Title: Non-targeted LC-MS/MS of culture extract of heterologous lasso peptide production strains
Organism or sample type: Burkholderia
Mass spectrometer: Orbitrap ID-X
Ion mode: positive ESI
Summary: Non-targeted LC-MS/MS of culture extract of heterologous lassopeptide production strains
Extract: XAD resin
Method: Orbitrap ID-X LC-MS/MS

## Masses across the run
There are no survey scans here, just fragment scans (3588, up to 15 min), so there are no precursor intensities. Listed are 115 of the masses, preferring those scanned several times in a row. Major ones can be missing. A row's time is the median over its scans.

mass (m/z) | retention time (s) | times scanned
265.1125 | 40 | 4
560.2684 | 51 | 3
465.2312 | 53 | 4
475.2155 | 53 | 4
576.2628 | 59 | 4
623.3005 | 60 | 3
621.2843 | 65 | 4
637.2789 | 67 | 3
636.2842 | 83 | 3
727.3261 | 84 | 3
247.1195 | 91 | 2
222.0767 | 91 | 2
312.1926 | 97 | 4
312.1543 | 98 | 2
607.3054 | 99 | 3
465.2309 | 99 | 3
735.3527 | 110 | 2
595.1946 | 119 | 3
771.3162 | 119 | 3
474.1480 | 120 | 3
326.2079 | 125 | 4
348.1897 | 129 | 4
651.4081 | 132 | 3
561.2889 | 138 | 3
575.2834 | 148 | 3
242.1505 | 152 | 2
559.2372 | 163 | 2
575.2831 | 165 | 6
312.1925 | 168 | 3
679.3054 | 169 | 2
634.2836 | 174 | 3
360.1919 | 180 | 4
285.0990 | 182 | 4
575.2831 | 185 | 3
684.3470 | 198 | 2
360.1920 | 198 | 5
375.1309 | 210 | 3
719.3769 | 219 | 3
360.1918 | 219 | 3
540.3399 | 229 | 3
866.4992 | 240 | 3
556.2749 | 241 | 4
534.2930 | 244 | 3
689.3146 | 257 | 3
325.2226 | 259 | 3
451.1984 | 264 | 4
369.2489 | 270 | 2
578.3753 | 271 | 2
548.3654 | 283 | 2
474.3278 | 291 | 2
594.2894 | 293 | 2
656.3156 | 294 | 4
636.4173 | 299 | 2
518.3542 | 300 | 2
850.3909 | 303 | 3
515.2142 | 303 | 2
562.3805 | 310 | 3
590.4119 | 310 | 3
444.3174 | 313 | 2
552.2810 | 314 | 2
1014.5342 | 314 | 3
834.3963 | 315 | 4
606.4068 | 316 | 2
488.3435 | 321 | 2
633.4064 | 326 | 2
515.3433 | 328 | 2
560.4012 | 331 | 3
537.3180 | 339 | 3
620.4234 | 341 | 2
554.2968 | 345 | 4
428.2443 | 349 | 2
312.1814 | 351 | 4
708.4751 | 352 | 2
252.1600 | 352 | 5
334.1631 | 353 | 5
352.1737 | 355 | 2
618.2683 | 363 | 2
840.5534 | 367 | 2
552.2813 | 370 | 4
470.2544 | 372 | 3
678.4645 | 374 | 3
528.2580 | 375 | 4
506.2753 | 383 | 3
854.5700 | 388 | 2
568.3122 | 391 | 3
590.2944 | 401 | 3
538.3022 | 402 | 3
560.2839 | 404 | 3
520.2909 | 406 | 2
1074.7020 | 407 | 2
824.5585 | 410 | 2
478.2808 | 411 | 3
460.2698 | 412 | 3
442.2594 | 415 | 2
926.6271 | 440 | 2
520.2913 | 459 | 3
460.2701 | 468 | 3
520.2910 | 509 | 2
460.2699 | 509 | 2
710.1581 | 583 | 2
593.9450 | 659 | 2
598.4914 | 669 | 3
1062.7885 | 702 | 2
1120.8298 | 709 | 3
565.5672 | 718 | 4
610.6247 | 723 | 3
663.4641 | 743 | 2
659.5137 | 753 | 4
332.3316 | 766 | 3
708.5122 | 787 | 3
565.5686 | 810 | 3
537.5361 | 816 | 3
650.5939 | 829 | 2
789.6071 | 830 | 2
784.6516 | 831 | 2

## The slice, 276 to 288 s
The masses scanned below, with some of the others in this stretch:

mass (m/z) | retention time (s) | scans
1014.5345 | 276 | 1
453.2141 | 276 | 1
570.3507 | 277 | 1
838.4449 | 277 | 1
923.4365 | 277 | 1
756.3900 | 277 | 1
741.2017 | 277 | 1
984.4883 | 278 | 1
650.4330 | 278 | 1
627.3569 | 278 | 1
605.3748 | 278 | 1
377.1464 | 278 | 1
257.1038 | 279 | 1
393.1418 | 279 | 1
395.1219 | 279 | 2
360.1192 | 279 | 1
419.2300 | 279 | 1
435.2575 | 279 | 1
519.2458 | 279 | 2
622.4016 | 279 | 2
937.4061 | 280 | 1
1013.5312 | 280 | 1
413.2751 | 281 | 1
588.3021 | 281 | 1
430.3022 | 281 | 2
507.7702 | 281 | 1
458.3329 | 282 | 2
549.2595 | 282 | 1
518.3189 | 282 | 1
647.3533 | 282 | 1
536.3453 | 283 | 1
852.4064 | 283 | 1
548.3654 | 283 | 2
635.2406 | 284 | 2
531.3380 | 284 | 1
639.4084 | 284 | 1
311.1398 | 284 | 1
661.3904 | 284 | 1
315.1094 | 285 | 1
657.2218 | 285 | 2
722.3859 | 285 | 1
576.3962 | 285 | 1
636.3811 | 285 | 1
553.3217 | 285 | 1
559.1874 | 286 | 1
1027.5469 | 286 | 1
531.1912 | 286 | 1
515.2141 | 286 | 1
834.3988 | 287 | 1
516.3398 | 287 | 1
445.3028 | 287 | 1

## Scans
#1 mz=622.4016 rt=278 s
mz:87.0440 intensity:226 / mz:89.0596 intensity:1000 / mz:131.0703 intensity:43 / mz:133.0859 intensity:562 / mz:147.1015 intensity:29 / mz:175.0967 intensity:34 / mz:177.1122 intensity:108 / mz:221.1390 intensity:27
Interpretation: Ion C27H60NO14+, likely [M+NH4]+ of C27H56O14; structure open. Estimated probability 0.95.
Annotated peaks:
m/z 87.0440 C4H7O2+
m/z 89.0596 C4H9O2+
m/z 131.0703 C6H11O3+
m/z 177.1122 C8H17O4+

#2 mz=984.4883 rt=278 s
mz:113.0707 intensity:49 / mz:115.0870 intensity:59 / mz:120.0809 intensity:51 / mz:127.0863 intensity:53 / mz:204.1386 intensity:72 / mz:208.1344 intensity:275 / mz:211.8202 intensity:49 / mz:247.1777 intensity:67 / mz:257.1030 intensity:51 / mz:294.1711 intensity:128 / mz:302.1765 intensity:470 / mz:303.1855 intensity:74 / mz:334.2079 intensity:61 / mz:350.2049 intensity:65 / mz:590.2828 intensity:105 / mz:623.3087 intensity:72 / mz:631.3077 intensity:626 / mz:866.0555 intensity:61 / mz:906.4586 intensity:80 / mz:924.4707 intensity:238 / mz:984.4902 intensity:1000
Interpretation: Fragments with one fitting formula: 127.0863 C6H11N2O+, 120.0809 C8H10N+, 115.0870 C5H11N2O+, 113.0707 C5H9N2O+.

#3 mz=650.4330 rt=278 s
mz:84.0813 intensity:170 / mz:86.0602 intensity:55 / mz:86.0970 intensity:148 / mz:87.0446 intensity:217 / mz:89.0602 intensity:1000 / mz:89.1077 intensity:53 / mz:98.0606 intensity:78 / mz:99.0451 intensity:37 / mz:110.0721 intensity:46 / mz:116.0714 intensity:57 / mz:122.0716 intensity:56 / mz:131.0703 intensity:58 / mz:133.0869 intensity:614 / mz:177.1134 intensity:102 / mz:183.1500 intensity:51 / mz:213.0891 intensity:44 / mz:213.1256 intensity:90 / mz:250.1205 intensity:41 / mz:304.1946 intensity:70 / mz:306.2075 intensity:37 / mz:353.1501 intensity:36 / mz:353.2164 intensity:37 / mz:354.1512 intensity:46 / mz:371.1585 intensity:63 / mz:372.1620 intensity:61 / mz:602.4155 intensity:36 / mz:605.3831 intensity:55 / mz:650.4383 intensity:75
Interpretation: Ion C29H64NO14+, likely [M+NH4]+ of C29H60O14; structure open. Estimated probability 0.83. Class: Organooxygen compounds.
Annotated peaks:
m/z 87.0446 C4H7O2+
m/z 89.0602 C4H9O2+
m/z 131.0703 C6H11O3+
m/z 650.4383 C29H64NO14+ (precursor)

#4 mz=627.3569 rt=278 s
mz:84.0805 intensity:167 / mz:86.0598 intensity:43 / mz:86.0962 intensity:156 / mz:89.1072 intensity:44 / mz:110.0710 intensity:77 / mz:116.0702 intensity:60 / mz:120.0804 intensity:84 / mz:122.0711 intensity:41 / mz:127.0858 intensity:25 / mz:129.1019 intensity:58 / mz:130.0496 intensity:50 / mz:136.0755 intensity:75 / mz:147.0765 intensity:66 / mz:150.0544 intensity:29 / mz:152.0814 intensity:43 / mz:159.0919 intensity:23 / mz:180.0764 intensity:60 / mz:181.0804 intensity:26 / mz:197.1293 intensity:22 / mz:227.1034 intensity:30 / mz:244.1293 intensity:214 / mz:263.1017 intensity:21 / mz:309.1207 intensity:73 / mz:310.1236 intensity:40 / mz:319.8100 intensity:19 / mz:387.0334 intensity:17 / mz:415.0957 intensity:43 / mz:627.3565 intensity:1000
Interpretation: Elutes with scan 1, and together they fit one molecule, C27H56O14, as [M+NH4]+ there and [M+Na]+ here. Without that clue: Fragments with one fitting formula: 159.0919 C10H11N2+, 152.0814 C7H10N3O+, 147.0765 C5H11N2O3+, 136.0755 C8H10NO+, 130.0496 C5H8NO3+, 129.1019 C6H13N2O+, 122.0711 C6H8N3+, 120.0804 C8H10N+, 116.0702 C5H10NO2+, 110.0710 C5H8N3+, 89.1072 C4H13N2+, 86.0962 C5H12N+, 86.0598 C4H8NO+, 84.0805 C5H10N+. Possible markers: 136.0755 (tyrosine immonium), 120.0804 (phenylalanine immonium), 110.0710 (histidine immonium).

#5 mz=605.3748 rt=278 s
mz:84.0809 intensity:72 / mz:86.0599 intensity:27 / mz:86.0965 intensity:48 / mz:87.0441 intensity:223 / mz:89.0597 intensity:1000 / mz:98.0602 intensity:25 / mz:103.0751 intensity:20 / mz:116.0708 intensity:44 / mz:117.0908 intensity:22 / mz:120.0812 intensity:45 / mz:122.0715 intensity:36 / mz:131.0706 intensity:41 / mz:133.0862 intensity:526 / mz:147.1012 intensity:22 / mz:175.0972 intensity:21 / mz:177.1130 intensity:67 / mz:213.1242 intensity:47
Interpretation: Comes out with scan 1, and the two masses fit one molecule, C27H56O14, as [M+NH4]+ there and [M+H]+ here. The ion is then C27H57O14+.
Annotated peaks:
m/z 87.0441 C4H7O2+
m/z 89.0597 C4H9O2+
m/z 131.0706 C6H11O3+
m/z 177.1130 C8H17O4+

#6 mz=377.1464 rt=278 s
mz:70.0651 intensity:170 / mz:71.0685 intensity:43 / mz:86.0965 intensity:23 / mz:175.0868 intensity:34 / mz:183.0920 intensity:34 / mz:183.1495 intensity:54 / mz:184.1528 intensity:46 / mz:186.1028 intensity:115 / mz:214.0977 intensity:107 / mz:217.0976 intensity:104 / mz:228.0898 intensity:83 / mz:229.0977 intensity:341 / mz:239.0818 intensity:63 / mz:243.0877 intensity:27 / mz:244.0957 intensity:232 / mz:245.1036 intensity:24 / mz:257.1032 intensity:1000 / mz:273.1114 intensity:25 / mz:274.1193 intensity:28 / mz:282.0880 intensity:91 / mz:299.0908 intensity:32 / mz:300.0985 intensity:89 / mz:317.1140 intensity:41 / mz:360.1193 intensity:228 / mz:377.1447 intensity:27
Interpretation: [M+H]+ of C17H20N4O6, probably Riboflavin, Cc1cc2nc3c(=O)[nH]c(=O)nc-3n(CC(O)C(O)C(O)CO)c2cc1C. Estimated probability 0.81.
Annotated peaks:
m/z 70.0651 C4H8N+
m/z 186.1028 C11H12N3+
m/z 214.0977 C12H12N3O+
m/z 217.0976 C12H13N2O2+
m/z 229.0977 C13H13N2O2+
m/z 239.0818 C14H11N2O2+
m/z 244.0957 C12H12N4O2+•
m/z 257.1032 C13H13N4O2+ (piece *Cn1c2nc(=O)[nH]c(=O)c-2nc2cc(C)c(C)cc21)
m/z 282.0880 C15H12N3O3+
m/z 300.0985 C15H14N3O4+ (loss of C2H7NO2)
m/z 317.1140 C16H17N2O5+ (loss of CH4N2O)
m/z 360.1193 C17H18N3O6+ (loss of NH3)
m/z 377.1447 C17H21N4O6+ (precursor)
Candidates for C17H20N4O6 [M+H]+, with the chance of each:
Riboflavin, Cc1cc2nc3c(=O)[nH]c(=O)nc-3n(CC(O)C(O)C(O)CO)c2cc1C 0.81
other 0.19

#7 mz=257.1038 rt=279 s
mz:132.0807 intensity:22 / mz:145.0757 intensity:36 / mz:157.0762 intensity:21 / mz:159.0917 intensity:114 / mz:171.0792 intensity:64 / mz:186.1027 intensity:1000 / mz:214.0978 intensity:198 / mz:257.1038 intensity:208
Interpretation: The ion is C13H13N4O2+. Estimated probability 1.00. Class: Pteridines and derivatives.
Annotated peaks:
m/z 159.0917 C10H11N2+ (loss of C3H2N2O2)
m/z 186.1027 C11H12N3+ (loss of C2HNO2)
m/z 214.0978 C12H12N3O+ (loss of HNCO)
m/z 257.1038 C13H13N4O2+ (precursor)

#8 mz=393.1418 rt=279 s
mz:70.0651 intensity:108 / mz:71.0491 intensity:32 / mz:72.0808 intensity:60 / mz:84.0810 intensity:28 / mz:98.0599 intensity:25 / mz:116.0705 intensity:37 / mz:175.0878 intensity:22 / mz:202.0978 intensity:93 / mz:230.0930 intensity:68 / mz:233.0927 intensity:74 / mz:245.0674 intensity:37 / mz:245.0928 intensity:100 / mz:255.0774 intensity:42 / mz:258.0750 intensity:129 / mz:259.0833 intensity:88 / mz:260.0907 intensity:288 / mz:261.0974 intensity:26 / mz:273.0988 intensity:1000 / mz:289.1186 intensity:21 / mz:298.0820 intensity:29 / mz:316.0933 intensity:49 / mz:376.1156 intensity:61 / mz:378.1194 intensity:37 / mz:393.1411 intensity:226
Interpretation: Ion C17H21N4O7+, likely [M+H]+ of C17H20N4O7; structure open. Estimated probability 0.96. Class: Pteridines and derivatives.
Annotated peaks:
m/z 70.0651 C4H8N+
m/z 72.0808 C4H10N+
m/z 202.0978 C11H12N3O+
m/z 230.0930 C12H12N3O2+
m/z 233.0927 C12H13N2O3+
m/z 245.0928 C13H13N2O3+
m/z 255.0774 C14H11N2O3+
m/z 258.0750 C12H10N4O3+•
m/z 259.0833 C12H11N4O3+
m/z 260.0907 C12H12N4O3+•
m/z 273.0988 C13H13N4O3+
m/z 316.0933 C15H14N3O5+ (loss of C2H7NO2)
m/z 393.1411 C17H21N4O7+ (precursor)
Candidates for C17H20N4O7 [M+H]+, with the chance of each:
Cc1cc2nc3c(=O)[nH]c(=O)nc-3n(CC(O)C(O)C(O)CO)c2cc1CO 0.18
COc1cc2c(cc1C)nc1c(=O)[nH]c(=O)nc-1n2CC(O)C(O)C(O)CO 0.14
Cc1cc2n(CC(O)C(O)C(O)CO)c3[nH]c(=O)[nH]c(=O)c3nc-2c(=O)c1C 0.08
Cc1cc2c(cc1C)N(CC(O)C(O)C(O)CO)C1=NC(=O)[NH+]([O-])C(=O)C1=N2 0.05
other 0.55

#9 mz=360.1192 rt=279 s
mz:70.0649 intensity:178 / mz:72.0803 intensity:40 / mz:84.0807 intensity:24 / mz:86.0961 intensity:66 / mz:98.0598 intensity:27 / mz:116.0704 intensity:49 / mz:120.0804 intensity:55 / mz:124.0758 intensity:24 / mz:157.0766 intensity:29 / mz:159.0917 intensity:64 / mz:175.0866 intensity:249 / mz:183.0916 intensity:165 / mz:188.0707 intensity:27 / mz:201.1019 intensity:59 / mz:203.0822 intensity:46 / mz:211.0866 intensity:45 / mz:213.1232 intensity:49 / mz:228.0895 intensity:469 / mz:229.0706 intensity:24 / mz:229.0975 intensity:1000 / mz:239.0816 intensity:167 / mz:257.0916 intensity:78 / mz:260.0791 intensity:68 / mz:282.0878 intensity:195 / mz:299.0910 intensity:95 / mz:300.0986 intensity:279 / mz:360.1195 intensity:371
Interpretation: Appears at about the same time as scan 6, and the two masses fit one molecule, C17H20N4O6, as [M+H]+ there and [M+H-NH3]+ here. That would make the ion C17H18N3O6+.
Annotated peaks:
m/z 70.0649 C4H8N+
m/z 72.0803 C4H10N+
m/z 86.0961 C5H12N+
m/z 116.0704 C5H10NO2+
m/z 120.0804 C8H10N+
m/z 159.0917 C10H11N2+
m/z 175.0866 C10H11N2O+
m/z 183.0916 C12H11N2+
m/z 201.1019 C12H13N2O+
m/z 203.0822 C11H11N2O2+
m/z 211.0866 C13H11N2O+
m/z 228.0895 C13H12N2O2+•
m/z 229.0975 C13H13N2O2+
m/z 239.0816 C14H11N2O2+
m/z 257.0916 C14H13N2O3+
m/z 282.0878 C15H12N3O3+ (loss of C2H6O3)
m/z 300.0986 C15H14N3O4+ (loss of C2H4O2)
m/z 360.1195 C17H18N3O6+ (precursor)

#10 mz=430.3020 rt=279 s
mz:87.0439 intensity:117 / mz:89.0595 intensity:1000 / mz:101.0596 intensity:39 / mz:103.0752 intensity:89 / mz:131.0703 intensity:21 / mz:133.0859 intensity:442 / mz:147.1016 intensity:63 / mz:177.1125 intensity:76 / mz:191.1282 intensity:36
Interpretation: Ion C19H44NO9+, likely [M+NH4]+ of C19H40O9; structure open. Estimated probability 0.98. Class: Organooxygen compounds.
Annotated peaks:
m/z 87.0439 C4H7O2+
m/z 89.0595 C4H9O2+
m/z 103.0752 C5H11O2+
m/z 147.1016 C7H15O3+
m/z 177.1125 C8H17O4+

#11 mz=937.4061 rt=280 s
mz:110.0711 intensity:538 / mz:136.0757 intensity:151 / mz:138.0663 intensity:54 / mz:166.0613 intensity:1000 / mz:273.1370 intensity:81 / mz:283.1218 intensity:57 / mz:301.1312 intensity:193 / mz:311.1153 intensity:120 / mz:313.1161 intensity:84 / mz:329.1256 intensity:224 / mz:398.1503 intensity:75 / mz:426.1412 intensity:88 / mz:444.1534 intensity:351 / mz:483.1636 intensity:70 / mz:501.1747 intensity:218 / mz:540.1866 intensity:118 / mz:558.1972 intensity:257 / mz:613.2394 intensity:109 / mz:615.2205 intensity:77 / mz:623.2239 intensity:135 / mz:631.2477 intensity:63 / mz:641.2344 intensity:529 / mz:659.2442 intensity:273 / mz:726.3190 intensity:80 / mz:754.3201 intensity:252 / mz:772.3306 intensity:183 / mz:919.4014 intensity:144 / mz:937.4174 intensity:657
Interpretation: Tentative composition C43H57N10O14+. Estimated probability 0.55.
Annotated peaks:
m/z 110.0711 C5H8N3+
m/z 136.0757 C8H10NO+
m/z 138.0663 C6H8N3O+
m/z 166.0613 C7H8N3O2+
m/z 301.1312 C17H19NO4+•
m/z 311.1153 C18H17NO4+•
m/z 313.1161 C13H13N8O2+
m/z 398.1503 C24H20N3O3+

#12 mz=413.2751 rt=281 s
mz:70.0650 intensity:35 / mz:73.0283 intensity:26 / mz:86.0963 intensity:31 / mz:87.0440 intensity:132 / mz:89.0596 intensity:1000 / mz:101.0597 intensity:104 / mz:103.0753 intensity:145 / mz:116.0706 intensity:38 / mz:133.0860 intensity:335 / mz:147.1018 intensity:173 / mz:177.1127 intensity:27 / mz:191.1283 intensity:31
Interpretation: Comes out with scan 10, and together they fit one molecule, C19H40O9, as [M+NH4]+ there and [M+H]+ here. The ion is then C19H41O9+.
Annotated peaks:
m/z 87.0440 C4H7O2+
m/z 89.0596 C4H9O2+
m/z 101.0597 C5H9O2+
m/z 103.0753 C5H11O2+
m/z 147.1018 C7H15O3+

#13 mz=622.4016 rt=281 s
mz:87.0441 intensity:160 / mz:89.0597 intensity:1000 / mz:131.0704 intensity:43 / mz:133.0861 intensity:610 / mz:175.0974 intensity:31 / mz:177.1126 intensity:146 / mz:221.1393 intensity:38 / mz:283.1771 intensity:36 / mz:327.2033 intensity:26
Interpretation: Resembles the [M+NH4]+ spectrum of dodecaethylene glycol (OCCOCCOCCOCCOCCOCCOCCOCCOCCOCCOCCOCCO, m/z 564.3590); the precursor differs by +C3H6O. (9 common, 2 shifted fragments) Ion C27H60NO14+, neutral C27H56O14. The link is tentative.
Annotated peaks:
m/z 87.0441 C4H7O2+
m/z 89.0597 C4H9O2+
m/z 131.0704 C6H11O3+
m/z 175.0974 C8H15O4+
m/z 177.1126 C8H17O4+
m/z 221.1393 C10H21O5+

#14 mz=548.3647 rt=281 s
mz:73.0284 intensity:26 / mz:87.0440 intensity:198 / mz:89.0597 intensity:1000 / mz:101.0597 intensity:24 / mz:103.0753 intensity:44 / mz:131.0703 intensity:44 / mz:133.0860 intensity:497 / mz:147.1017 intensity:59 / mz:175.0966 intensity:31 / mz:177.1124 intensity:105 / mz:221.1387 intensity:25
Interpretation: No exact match. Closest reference: undecaethylene glycol, OCCOCCOCCOCCOCCOCCOCCOCCOCCOCCOCCO ([M+NH4]+ 520.3328), shifted by +28.0313 (+C2H4). 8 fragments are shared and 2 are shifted. Likely C24H50O12, observed as [M+NH4]+. The formula is firmer than the structure.
Annotated peaks:
m/z 87.0440 C4H7O2+
m/z 89.0597 C4H9O2+
m/z 131.0703 C6H11O3+
m/z 175.0966 C8H15O4+
m/z 177.1124 C8H17O4+
m/z 221.1387 C10H21O5+

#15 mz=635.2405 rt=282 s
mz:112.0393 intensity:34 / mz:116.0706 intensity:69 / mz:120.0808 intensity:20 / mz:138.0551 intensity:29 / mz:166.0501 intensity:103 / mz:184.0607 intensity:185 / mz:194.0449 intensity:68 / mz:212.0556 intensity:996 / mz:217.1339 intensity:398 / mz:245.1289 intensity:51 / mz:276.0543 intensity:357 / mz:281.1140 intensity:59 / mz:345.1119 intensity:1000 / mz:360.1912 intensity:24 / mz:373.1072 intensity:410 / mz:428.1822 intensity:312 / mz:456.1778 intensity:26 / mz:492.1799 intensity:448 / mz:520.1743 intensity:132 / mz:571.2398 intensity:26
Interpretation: Ion C29H39N4O10S+, likely [M+H]+ of C29H38N4O10S; structure open. Estimated probability 0.96.
Annotated peaks:
m/z 116.0706 C5H10NO2+
m/z 166.0501 C8H8NO3+
m/z 184.0607 C8H10NO4+
m/z 194.0449 C9H8NO4+
m/z 212.0556 C9H10NO5+
m/z 217.1339 C13H17N2O+
m/z 245.1289 C14H17N2O2+
m/z 276.0543 C10H14NO6S+
m/z 281.1140 C13H17N2O5+
m/z 373.1072 C15H21N2O7S+
m/z 428.1822 C22H26N3O6+
m/z 492.1799 C23H30N3O7S+
m/z 520.1743 C24H30N3O8S+

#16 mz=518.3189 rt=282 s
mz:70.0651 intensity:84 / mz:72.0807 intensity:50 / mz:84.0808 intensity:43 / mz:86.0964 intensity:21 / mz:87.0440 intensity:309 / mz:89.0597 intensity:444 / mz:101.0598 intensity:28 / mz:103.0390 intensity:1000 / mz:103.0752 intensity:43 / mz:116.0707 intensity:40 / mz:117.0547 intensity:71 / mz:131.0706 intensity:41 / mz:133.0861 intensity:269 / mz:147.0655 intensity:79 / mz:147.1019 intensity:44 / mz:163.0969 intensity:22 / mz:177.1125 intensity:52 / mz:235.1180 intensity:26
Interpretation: Ion C22H48NO12+, likely [M+NH4]+ of C22H44O12; structure open. Estimated probability 0.91.
Annotated peaks:
m/z 87.0440 C4H7O2+
m/z 89.0597 C4H9O2+
m/z 103.0390 C4H7O3+
m/z 103.0752 C5H11O2+
m/z 117.0547 C5H9O3+
m/z 131.0706 C6H11O3+
m/z 147.0655 C6H11O4+
m/z 147.1019 C7H15O3+
m/z 177.1125 C8H17O4+
Candidates for C22H44O12 [M+NH4]+, with the chance of each:
CCOC(=O)COCCOCCOCCOCCOCCOCCOCCOCCOCCO (in silico) 0.20
COC(=O)CCOCCOCCOCCOCCOCCOCCOCCOCCOCCO 0.03
other 0.77

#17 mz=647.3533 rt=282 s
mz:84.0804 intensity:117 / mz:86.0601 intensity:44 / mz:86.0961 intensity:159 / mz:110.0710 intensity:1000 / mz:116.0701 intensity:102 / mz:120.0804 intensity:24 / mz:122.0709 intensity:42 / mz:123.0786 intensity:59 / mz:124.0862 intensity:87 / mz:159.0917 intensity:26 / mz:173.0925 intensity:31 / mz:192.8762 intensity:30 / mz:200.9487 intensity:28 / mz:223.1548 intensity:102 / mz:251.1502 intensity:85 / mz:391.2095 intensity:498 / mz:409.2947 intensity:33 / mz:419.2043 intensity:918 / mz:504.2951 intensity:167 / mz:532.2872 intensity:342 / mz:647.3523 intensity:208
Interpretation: Ion C30H47N8O8+, likely [M+H]+ of C30H46N8O8; structure open. Estimated probability 0.96.
Annotated peaks:
m/z 84.0804 C5H10N+
m/z 86.0601 C4H8NO+
m/z 86.0961 C5H12N+
m/z 110.0710 C5H8N3+
m/z 116.0701 C5H10NO2+
m/z 122.0709 C6H8N3+
m/z 124.0862 C6H10N3+
m/z 251.1502 C12H19N4O2+
m/z 391.2095 C18H27N6O4+
m/z 419.2043 C19H27N6O5+
m/z 532.2872 C25H38N7O6+
m/z 647.3523 C30H47N8O8+ (precursor)

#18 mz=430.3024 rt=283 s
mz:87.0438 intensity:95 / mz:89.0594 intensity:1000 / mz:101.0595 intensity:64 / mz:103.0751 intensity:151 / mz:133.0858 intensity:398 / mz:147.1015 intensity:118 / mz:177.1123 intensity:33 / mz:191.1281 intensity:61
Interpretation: Ion C19H44NO9+, likely [M+NH4]+ of C19H40O9; structure open. Estimated probability 0.98.
Annotated peaks:
m/z 87.0438 C4H7O2+
m/z 89.0594 C4H9O2+
m/z 101.0595 C5H9O2+
m/z 103.0751 C5H11O2+
m/z 147.1015 C7H15O3+
m/z 191.1281 C9H19O4+

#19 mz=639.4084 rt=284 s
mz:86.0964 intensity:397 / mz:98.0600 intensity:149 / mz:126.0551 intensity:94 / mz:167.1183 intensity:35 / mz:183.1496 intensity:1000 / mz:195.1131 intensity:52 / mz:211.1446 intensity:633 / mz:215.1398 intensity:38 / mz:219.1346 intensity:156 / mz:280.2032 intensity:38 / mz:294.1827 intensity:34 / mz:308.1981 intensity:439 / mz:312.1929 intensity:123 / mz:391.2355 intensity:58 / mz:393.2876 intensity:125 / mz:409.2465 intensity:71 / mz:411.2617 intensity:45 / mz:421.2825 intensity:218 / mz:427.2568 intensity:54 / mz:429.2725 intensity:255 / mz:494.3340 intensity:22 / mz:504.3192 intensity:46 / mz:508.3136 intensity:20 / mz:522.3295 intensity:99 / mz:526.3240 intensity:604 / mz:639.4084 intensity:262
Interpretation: Ion C31H55N6O8+, likely [M+H]+ of C31H54N6O8; structure open. Estimated probability 1.00.
Annotated peaks:
m/z 86.0964 C5H12N+
m/z 98.0600 C5H8NO+
m/z 126.0551 C6H8NO2+
m/z 183.1496 C10H19N2O+
m/z 195.1131 C10H15N2O2+
m/z 211.1446 C11H19N2O2+
m/z 393.2876 C23H39NO4+•
m/z 504.3192 C26H42N5O5+
m/z 522.3295 C26H44N5O6+
m/z 526.3240 C25H44N5O7+
m/z 639.4084 C31H55N6O8+ (precursor)

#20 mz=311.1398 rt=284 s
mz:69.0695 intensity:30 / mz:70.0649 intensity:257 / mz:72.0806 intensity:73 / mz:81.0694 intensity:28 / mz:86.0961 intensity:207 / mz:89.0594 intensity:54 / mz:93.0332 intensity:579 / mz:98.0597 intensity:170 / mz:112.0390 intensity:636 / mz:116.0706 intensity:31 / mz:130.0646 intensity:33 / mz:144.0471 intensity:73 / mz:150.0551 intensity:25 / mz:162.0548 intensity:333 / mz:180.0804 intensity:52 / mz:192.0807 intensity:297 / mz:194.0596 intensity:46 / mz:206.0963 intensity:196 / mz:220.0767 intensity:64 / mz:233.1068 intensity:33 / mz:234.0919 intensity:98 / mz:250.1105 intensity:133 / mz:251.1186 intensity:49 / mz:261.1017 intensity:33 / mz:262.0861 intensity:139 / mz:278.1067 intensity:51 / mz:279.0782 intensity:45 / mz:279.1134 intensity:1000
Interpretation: Ion C18H19N2O3+, likely [M+H]+ of C18H18N2O3; structure open. Estimated probability 0.86.
Annotated peaks:
m/z 70.0649 C4H8N+
m/z 72.0806 C4H10N+
m/z 86.0961 C5H12N+
m/z 93.0332 C6H5O+
m/z 98.0597 C5H8NO+
m/z 112.0390 C5H6NO2+
m/z 162.0548 C9H8NO2+
m/z 180.0804 C13H10N+
m/z 192.0807 C14H10N+
m/z 194.0596 C13H8NO+
m/z 206.0963 C15H12N+
m/z 220.0767 C15H10NO+ (loss of C3H9NO2)
m/z 234.0919 C16H12NO+ (loss of C2H7NO2)
m/z 250.1105 C16H14N2O+•
m/z 251.1186 C16H15N2O+ (loss of C2H4O2)
m/z 262.0861 C17H12NO2+
m/z 279.1134 C17H15N2O2+ (loss of CH4O)
Candidates for C18H18N2O3 [M+H]+, with the chance of each:
COC(=O)C1=C2Nc3ccccc3C23CCN2CC(=O)C1CC23 0.19
COC(=O)C1=C2Nc3ccccc3C23CCN2C(=O)CC(C1)C23 0.09
COC12CC3CC(=O)C1N(C3)C(=O)Cc1c2[nH]c2ccccc12 0.07
other 0.65

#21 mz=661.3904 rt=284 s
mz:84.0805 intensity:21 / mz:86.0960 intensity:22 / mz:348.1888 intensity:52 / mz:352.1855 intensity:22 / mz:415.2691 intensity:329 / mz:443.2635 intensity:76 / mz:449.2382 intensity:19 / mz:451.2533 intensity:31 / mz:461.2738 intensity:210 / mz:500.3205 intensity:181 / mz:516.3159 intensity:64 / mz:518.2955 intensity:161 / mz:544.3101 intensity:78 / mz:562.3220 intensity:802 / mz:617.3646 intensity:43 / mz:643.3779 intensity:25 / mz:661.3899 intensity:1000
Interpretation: Comes out with scan 19, and the two masses fit one molecule, C31H54N6O8, as [M+H]+ there and [M+Na]+ here. So this ion is probably C31H54N6NaO8+.
Annotated peaks:
m/z 461.2738 C22H38N4NaO5+
m/z 516.3159 C25H43N5NaO5+
m/z 518.2955 C24H41N5NaO6+
m/z 544.3101 C26H43N5NaO6+
m/z 661.3899 C31H54N6NaO8+ (precursor)

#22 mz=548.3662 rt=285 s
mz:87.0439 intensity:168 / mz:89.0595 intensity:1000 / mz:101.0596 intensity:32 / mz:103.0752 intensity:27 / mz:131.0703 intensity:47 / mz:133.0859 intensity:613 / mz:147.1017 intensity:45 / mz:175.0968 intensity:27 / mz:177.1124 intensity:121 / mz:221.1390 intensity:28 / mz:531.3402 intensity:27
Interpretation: Ion C24H54NO12+, likely [M+NH4]+ of C24H50O12; structure open. Estimated probability 0.94. Class: Organooxygen compounds.
Annotated peaks:
m/z 87.0439 C4H7O2+
m/z 89.0595 C4H9O2+
m/z 131.0703 C6H11O3+
m/z 147.1017 C7H15O3+
m/z 177.1124 C8H17O4+
Candidates for C24H50O12 [M+NH4]+, with the chance of each:
CCOCCOCCOCCOCCOCCOCCOCCOCCOCCOCCOCCO (in silico) 0.13
other 0.87

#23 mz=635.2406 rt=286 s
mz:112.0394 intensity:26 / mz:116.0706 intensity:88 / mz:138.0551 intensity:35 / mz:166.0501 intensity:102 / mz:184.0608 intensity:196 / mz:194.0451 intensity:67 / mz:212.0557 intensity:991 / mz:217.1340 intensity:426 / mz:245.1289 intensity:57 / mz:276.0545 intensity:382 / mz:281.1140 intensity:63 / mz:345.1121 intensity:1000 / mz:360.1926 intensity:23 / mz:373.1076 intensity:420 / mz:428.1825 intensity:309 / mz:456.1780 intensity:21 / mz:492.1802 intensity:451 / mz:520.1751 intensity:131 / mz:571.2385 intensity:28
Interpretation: Ion C29H39N4O10S+, likely [M+H]+ of C29H38N4O10S; structure open. Estimated probability 0.96.
Annotated peaks:
m/z 116.0706 C5H10NO2+
m/z 166.0501 C8H8NO3+
m/z 184.0608 C8H10NO4+
m/z 194.0451 C9H8NO4+
m/z 212.0557 C9H10NO5+
m/z 217.1340 C13H17N2O+
m/z 245.1289 C14H17N2O2+
m/z 276.0545 C10H14NO6S+
m/z 281.1140 C13H17N2O5+
m/z 373.1076 C15H21N2O7S+
m/z 428.1825 C22H26N3O6+
m/z 492.1802 C23H30N3O7S+
m/z 520.1751 C24H30N3O8S+

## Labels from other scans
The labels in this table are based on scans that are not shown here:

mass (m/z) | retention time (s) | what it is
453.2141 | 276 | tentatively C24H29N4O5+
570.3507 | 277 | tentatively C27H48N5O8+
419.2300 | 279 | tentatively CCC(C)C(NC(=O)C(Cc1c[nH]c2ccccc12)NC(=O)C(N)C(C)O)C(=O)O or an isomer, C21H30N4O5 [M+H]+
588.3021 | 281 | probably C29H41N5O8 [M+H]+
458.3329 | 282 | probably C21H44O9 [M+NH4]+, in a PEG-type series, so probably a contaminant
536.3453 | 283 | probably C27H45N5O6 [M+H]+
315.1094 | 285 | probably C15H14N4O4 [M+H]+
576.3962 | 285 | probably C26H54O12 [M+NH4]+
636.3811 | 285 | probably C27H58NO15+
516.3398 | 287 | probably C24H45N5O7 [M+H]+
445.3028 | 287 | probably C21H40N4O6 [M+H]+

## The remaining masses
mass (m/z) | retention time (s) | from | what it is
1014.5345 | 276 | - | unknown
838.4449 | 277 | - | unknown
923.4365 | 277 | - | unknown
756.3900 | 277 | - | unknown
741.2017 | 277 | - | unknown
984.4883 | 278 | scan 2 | unknown
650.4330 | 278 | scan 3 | probably C29H60O14 [M+NH4]+
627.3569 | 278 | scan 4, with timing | probably [M+Na]+ of the molecule that gives 622.4016 (C27H56O14)
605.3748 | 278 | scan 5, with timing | probably [M+H]+ of the molecule that gives 622.4016 (C27H56O14)
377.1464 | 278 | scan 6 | likely Riboflavin, C17H20N4O6 [M+H]+
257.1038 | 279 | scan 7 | C13H13N4O2+
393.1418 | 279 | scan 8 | probably C17H20N4O7 [M+H]+
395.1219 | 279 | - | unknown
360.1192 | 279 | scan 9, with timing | probably [M+H-NH3]+ of the molecule that gives 377.1464 (likely Riboflavin)
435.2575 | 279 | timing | probably [M+Na]+ of the molecule that gives 413.2751 (C19H40O9)
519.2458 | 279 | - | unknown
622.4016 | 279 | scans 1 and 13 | probably C27H56O14 [M+NH4]+
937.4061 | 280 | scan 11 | tentatively C43H57N10O14+
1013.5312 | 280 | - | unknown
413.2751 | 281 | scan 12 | probably C19H40O9 [M+H]+
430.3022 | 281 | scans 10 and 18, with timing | probably [M+NH4]+ of the molecule that gives 413.2751 (C19H40O9)
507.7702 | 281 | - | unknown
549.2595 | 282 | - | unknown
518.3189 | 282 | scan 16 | probably C22H44O12 [M+NH4]+
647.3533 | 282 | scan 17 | probably C30H46N8O8 [M+H]+
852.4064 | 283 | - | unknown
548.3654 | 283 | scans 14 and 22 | probably C24H50O12 [M+NH4]+, in a PEG-type series, so probably a contaminant
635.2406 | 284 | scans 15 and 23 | probably C29H38N4O10S [M+H]+
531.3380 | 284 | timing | probably [M+H]+ of the molecule that gives 548.3654 (C24H50O12), in a PEG-type series, so probably a contaminant
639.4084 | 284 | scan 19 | probably C31H54N6O8 [M+H]+
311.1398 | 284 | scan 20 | probably C18H18N2O3 [M+H]+
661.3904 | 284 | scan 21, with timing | probably [M+Na]+ of the molecule that gives 639.4084 (C31H54N6O8)
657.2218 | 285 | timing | probably [M+Na]+ of the molecule that gives 635.2406 (C29H38N4O10S)
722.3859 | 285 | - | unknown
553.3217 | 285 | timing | probably [M+Na]+ of the molecule that gives 548.3654 (C24H50O12), in a PEG-type series, so probably a contaminant
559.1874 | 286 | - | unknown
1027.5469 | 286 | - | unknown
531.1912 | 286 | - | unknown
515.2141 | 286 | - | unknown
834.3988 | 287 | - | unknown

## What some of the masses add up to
- At 278 s, 2 masses probably come from one molecule, likely Riboflavin (C17H20N4O6): 377.1464 [M+H]+ and 360.1192 [M+H-NH3]+.
- At 279 s, 3 masses probably come from one molecule, C27H56O14: 622.4016 [M+NH4]+, 605.3748 [M+H]+ and 627.3569 [M+Na]+.
- At 281 s, 3 masses probably come from one molecule, C19H40O9: 413.2751 [M+H]+, 435.2575 [M+Na]+ and 430.3022 [M+NH4]+.
- At 283 s, 3 masses probably come from one molecule, C24H50O12, in a PEG-type series, so probably a contaminant: 548.3654 [M+NH4]+, 531.3380 [M+H]+ and 553.3217 [M+Na]+.
- At 284 s, 2 masses probably come from one molecule, C29H38N4O10S: 635.2406 [M+H]+ and 657.2218 [M+Na]+.
- At 284 s, 2 masses probably come from one molecule, C31H54N6O8: 639.4084 [M+H]+ and 661.3904 [M+Na]+.